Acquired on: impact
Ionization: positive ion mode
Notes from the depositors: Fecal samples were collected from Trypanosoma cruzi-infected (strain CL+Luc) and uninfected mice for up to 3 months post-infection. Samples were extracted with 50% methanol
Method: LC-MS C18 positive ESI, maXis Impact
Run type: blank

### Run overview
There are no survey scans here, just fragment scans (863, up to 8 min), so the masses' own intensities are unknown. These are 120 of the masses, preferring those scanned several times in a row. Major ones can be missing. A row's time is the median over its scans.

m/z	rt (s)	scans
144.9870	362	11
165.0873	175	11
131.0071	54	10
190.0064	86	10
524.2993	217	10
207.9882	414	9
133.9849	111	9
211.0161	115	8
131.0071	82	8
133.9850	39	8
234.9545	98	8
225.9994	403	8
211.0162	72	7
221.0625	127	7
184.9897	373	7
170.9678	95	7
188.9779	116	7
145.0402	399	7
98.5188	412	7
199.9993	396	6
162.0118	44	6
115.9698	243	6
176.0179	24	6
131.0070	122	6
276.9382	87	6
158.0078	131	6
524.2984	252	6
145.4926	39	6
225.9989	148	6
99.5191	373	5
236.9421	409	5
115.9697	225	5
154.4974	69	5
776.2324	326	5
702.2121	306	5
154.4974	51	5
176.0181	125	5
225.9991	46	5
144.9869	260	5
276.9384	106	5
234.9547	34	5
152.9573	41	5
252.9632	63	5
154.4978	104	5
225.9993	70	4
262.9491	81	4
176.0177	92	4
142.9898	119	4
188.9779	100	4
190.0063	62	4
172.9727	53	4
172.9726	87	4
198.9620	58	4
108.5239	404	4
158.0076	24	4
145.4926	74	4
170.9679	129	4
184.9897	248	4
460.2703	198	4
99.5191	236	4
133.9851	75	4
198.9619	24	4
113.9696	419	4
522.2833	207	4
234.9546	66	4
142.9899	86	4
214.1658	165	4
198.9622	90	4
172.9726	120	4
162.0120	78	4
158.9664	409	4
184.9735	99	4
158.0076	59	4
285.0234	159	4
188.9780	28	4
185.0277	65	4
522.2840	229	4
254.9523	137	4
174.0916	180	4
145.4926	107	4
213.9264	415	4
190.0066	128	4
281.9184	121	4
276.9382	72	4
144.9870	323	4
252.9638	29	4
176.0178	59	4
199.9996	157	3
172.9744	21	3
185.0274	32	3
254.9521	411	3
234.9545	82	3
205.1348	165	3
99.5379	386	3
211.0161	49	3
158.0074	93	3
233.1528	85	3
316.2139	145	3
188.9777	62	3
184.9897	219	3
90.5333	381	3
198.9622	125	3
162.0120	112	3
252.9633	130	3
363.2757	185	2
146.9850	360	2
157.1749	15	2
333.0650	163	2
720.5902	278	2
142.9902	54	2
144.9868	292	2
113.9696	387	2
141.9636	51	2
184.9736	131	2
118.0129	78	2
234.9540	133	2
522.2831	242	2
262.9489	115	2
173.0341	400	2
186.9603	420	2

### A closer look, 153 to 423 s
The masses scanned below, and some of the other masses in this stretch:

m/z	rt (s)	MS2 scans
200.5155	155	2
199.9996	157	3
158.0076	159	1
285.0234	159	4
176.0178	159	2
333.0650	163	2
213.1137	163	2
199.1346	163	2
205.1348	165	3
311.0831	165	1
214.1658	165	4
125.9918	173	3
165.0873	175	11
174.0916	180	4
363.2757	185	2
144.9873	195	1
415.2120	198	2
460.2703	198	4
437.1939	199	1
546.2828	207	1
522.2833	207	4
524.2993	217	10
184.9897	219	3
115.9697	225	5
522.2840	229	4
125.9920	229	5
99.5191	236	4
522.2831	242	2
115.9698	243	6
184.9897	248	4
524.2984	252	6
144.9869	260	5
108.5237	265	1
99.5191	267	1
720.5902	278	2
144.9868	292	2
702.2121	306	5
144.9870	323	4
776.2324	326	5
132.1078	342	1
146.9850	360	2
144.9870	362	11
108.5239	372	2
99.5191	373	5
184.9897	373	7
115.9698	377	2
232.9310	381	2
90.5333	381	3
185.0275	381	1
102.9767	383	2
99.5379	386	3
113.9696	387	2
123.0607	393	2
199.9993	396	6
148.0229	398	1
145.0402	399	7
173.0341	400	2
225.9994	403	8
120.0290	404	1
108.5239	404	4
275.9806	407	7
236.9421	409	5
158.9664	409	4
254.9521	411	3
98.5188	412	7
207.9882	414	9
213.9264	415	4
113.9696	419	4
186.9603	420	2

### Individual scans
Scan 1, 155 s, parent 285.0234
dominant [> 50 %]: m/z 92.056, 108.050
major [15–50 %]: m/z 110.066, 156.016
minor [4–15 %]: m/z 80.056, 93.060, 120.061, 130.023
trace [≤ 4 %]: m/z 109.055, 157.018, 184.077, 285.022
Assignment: Best ion formula, uncertain: C10H10ClN4O2S+. This scan alone may not settle the call. Much of the strong signal is not assigned to this ion.

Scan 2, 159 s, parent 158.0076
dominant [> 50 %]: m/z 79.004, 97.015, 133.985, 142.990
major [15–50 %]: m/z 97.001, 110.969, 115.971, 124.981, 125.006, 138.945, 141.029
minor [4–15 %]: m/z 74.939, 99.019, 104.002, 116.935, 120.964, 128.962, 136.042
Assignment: Formula: undetermined. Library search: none.

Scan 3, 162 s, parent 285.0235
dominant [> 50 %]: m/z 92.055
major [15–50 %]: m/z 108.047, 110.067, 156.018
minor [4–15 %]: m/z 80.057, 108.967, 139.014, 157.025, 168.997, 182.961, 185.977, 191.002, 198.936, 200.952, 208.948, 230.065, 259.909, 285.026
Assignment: Best ion formula, uncertain: C10H10ClN4O2S+. Much of the strong signal is not assigned to this ion.

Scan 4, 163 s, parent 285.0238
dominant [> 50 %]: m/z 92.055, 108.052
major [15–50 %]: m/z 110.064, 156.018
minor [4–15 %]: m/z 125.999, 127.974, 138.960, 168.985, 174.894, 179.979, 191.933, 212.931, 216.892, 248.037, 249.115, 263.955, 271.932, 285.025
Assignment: Best ion formula, uncertain: C10H10ClN4O2S+. Much of the strong signal is not assigned to this ion.

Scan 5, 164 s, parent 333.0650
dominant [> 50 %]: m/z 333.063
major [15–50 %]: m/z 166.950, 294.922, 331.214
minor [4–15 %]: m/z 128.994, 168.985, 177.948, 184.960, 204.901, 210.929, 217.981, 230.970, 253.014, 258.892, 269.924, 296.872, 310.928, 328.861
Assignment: The ion is C12H14N4NaO4S+. Another ion of the same compound would help confirm this. Much of the strong signal is not assigned to this ion.

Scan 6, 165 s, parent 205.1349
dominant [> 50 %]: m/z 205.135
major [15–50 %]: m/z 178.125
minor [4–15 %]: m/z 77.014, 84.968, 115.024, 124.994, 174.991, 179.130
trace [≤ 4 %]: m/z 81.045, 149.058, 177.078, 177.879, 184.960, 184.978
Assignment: Mass differences fit HCN to 178.125. Ranked ion formulas (unconfirmed): C12H17N2O+ 0.65. The first would be C12H16N2O as [M+H]+. Under C12H17N2O+: assigned product ions: 178.125 C11H16NO+, 81.045 C4H5N2+, 77.014 C4HN2+. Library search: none.

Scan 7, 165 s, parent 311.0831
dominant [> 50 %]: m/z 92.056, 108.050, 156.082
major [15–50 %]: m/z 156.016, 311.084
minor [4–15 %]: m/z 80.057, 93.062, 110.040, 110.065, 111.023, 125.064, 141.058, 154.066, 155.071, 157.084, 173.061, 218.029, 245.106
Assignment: [M+H]+ of C12H14N4O4S, probably Sulfadimethoxine, COc1cc(NS(=O)(=O)c2ccc(N)cc2)nc(OC)n1.

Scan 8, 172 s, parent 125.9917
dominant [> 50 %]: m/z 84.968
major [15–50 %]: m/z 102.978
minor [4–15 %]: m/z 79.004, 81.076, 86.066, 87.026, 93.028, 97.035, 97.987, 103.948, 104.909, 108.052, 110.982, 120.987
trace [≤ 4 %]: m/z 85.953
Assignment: Likely inorganic or metal-containing ion.

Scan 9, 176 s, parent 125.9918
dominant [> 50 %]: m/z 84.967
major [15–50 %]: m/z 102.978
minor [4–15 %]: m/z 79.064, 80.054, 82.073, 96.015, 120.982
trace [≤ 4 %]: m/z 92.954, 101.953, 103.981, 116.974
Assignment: Likely inorganic or metal-containing ion. This scan alone may not settle the call.

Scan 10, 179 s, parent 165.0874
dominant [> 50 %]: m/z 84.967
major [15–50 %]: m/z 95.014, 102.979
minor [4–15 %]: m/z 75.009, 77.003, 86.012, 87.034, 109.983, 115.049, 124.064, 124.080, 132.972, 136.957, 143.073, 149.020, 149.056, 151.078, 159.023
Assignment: Formula: undetermined. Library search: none.

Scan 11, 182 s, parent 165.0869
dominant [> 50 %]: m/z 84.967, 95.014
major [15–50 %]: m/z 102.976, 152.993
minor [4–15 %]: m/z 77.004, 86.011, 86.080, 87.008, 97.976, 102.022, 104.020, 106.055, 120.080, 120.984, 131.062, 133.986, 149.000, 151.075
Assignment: Formula: undetermined. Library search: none.

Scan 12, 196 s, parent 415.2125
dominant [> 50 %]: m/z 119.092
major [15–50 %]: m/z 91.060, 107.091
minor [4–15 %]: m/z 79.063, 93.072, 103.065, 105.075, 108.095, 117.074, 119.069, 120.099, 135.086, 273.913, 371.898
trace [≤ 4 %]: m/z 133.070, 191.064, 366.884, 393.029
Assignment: Ion C22H32NaO6+, likely [M+Na]+ of C22H32O6; structure open.

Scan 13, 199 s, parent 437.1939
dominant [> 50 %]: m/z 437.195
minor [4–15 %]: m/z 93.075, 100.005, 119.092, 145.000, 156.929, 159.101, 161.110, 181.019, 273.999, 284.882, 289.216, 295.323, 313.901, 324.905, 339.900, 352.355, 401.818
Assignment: Appears at about the same time as scan 12, and together they fit one molecule, C22H32O6, as [M+Na]+ there and [M+2Na-H]+ here. From this scan alone: Best ion formula, uncertain: C24H30NaO6+. Another ion of the same compound would help confirm this.

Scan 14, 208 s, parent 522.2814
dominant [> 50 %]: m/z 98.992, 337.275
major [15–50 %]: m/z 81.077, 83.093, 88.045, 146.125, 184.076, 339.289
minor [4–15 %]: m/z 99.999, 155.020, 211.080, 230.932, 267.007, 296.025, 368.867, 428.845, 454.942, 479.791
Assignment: Best ion formula, uncertain: C24H45NO9P+. This scan alone may not settle the call. Much of the strong signal is not assigned to this ion.

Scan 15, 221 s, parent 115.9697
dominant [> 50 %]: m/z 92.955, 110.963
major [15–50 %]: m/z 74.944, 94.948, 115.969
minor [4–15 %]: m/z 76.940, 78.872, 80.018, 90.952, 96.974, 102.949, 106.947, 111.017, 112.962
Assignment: Likely inorganic or metal-containing ion.

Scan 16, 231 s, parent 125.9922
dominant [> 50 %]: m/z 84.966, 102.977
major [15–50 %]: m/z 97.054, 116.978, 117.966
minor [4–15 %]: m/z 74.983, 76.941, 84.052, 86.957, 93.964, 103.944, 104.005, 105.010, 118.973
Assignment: Likely inorganic or metal-containing ion. This scan alone may not settle the call.

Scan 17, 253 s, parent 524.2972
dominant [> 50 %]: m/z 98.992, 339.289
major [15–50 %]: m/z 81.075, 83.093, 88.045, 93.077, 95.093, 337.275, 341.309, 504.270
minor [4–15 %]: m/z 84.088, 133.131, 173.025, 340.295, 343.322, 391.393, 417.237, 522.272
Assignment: Best ion formula, uncertain: C24H47NO9P+. This scan alone may not settle the call.

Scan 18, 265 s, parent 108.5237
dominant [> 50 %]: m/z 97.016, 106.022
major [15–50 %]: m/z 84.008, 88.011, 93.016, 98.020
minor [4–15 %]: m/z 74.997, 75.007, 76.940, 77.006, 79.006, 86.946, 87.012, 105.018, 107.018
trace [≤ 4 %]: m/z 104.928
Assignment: Formula: undetermined. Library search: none.

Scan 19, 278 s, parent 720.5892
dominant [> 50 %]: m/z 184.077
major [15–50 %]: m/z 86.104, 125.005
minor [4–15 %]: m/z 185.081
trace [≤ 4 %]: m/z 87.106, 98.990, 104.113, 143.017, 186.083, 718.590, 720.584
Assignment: Likely the lipid PC O-32:0 (C40H82NO7P, [M+H]+).
Peak formulas, by exact mass: 184.077 = C12H10NO+

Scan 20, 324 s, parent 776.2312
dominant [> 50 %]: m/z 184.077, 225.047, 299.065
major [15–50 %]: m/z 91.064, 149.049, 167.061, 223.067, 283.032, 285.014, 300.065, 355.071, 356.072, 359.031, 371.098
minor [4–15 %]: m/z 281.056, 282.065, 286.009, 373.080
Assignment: Likely siloxane background ion.

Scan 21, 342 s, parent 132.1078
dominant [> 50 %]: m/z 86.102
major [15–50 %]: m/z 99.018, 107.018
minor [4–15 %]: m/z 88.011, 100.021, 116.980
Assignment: Mass differences fit CH2O2 to 86.102. Formula: undetermined. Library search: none.

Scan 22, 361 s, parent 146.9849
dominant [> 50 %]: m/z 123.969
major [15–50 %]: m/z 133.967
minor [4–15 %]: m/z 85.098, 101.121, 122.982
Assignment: Likely inorganic or metal-containing ion. This scan alone may not settle the call.

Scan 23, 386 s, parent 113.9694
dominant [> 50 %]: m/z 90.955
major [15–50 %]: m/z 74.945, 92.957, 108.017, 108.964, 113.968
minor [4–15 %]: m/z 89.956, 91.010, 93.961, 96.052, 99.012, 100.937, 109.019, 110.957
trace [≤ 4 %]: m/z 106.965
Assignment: Likely inorganic or metal-containing ion.

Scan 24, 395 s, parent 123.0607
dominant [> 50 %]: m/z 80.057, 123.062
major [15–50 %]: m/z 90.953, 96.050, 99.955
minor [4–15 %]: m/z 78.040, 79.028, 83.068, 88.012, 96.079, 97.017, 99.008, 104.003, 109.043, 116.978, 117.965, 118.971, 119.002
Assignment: Mass differences fit HCN to 96.050, CH3NO to 78.040. Formula: undetermined. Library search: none.

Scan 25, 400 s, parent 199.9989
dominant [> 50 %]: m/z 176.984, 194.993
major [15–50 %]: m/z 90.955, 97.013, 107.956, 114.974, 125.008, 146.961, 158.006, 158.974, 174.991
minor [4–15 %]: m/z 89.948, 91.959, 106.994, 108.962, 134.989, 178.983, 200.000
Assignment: Likely inorganic or metal-containing ion.

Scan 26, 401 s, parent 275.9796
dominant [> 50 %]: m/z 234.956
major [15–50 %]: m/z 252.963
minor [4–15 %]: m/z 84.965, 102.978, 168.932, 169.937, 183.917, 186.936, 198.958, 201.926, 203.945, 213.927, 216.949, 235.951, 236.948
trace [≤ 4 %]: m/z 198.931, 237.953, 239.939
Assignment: Likely inorganic or metal-containing ion.

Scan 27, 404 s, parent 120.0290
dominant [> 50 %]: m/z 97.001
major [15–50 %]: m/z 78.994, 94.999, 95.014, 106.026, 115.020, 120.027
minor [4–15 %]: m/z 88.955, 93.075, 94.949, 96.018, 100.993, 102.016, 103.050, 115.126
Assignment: Formula: undetermined. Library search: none.

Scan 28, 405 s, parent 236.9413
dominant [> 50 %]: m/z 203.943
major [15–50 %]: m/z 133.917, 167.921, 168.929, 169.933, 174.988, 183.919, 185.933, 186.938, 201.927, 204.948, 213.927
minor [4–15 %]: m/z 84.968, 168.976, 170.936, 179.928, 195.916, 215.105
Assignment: Likely inorganic or metal-containing ion. This scan alone may not settle the call.

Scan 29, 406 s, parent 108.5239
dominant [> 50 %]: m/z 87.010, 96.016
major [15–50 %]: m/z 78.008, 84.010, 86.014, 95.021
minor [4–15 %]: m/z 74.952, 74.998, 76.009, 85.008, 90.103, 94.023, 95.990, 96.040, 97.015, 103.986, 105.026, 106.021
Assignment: Formula: undetermined. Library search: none.

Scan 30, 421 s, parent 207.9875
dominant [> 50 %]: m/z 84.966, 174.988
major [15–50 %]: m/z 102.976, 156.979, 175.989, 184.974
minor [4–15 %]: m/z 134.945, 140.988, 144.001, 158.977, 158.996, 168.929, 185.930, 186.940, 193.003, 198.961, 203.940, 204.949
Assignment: Likely inorganic or metal-containing ion. This scan alone may not settle the call.

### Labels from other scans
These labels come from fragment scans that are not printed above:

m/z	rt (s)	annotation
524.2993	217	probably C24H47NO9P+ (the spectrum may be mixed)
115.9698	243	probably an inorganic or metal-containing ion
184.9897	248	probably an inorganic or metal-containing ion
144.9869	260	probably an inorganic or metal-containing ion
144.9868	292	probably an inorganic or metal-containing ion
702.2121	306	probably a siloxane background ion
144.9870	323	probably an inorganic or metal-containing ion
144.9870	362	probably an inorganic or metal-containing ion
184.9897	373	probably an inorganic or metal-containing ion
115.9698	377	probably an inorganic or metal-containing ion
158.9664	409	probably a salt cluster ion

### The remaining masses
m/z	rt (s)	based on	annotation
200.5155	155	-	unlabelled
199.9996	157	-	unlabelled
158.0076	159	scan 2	unlabelled
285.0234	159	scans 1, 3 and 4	tentatively C10H10ClN4O2S+ (the spectrum may be mixed)
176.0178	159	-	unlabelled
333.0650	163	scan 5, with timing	probably [M+Na]+ of the molecule that gives 311.0831 (likely Sulfadimethoxine), often an added standard
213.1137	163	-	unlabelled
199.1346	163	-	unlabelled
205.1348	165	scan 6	unlabelled
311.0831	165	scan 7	likely Sulfadimethoxine, C12H14N4O4S [M+H]+, often an added standard
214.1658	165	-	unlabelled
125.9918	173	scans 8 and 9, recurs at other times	probably an inorganic or metal-containing ion (perhaps background, or a peak's tail)
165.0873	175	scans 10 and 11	unlabelled
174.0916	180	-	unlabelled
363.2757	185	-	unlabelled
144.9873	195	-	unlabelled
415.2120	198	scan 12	probably C22H32O6 [M+Na]+
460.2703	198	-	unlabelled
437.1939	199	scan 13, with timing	tentatively C24H30NaO6+, though it may just be [M+2Na-H]+ of the molecule that gives 415.2120 (C22H32O6)
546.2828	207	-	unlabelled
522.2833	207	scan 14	tentatively C24H45NO9P+ (the spectrum may be mixed)
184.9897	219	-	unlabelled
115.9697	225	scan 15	probably an inorganic or metal-containing ion
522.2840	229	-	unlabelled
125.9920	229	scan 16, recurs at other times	probably an inorganic or metal-containing ion (perhaps background, or a peak's tail)
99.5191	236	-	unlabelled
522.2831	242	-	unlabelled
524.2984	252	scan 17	tentatively C24H47NO9P+
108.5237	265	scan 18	unlabelled
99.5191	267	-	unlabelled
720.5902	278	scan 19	likely PC O-32:0, C40H82NO7P [M+H]+
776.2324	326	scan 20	probably a siloxane background ion
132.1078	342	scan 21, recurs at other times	unlabelled (perhaps background, or a peak's tail)
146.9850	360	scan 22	probably an inorganic or metal-containing ion
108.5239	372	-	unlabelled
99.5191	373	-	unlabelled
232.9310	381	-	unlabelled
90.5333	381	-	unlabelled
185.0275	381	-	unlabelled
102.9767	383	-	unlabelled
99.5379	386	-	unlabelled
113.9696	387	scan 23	probably an inorganic or metal-containing ion
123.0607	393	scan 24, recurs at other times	unlabelled (perhaps background, or a peak's tail)
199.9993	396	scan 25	probably an inorganic or metal-containing ion
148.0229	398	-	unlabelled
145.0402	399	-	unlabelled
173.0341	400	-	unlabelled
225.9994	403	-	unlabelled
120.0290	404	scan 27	unlabelled
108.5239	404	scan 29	unlabelled
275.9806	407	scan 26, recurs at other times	probably an inorganic or metal-containing ion (perhaps background, or a peak's tail)
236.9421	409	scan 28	probably an inorganic or metal-containing ion
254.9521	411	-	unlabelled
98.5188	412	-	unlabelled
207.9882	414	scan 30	probably an inorganic or metal-containing ion
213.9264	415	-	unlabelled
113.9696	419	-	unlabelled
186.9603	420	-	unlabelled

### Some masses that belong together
- At 165 s, 2 masses probably come from one molecule, likely Sulfadimethoxine (C12H14N4O4S), often an added standard: 311.0831 [M+H]+ and 333.0650 [M+Na]+.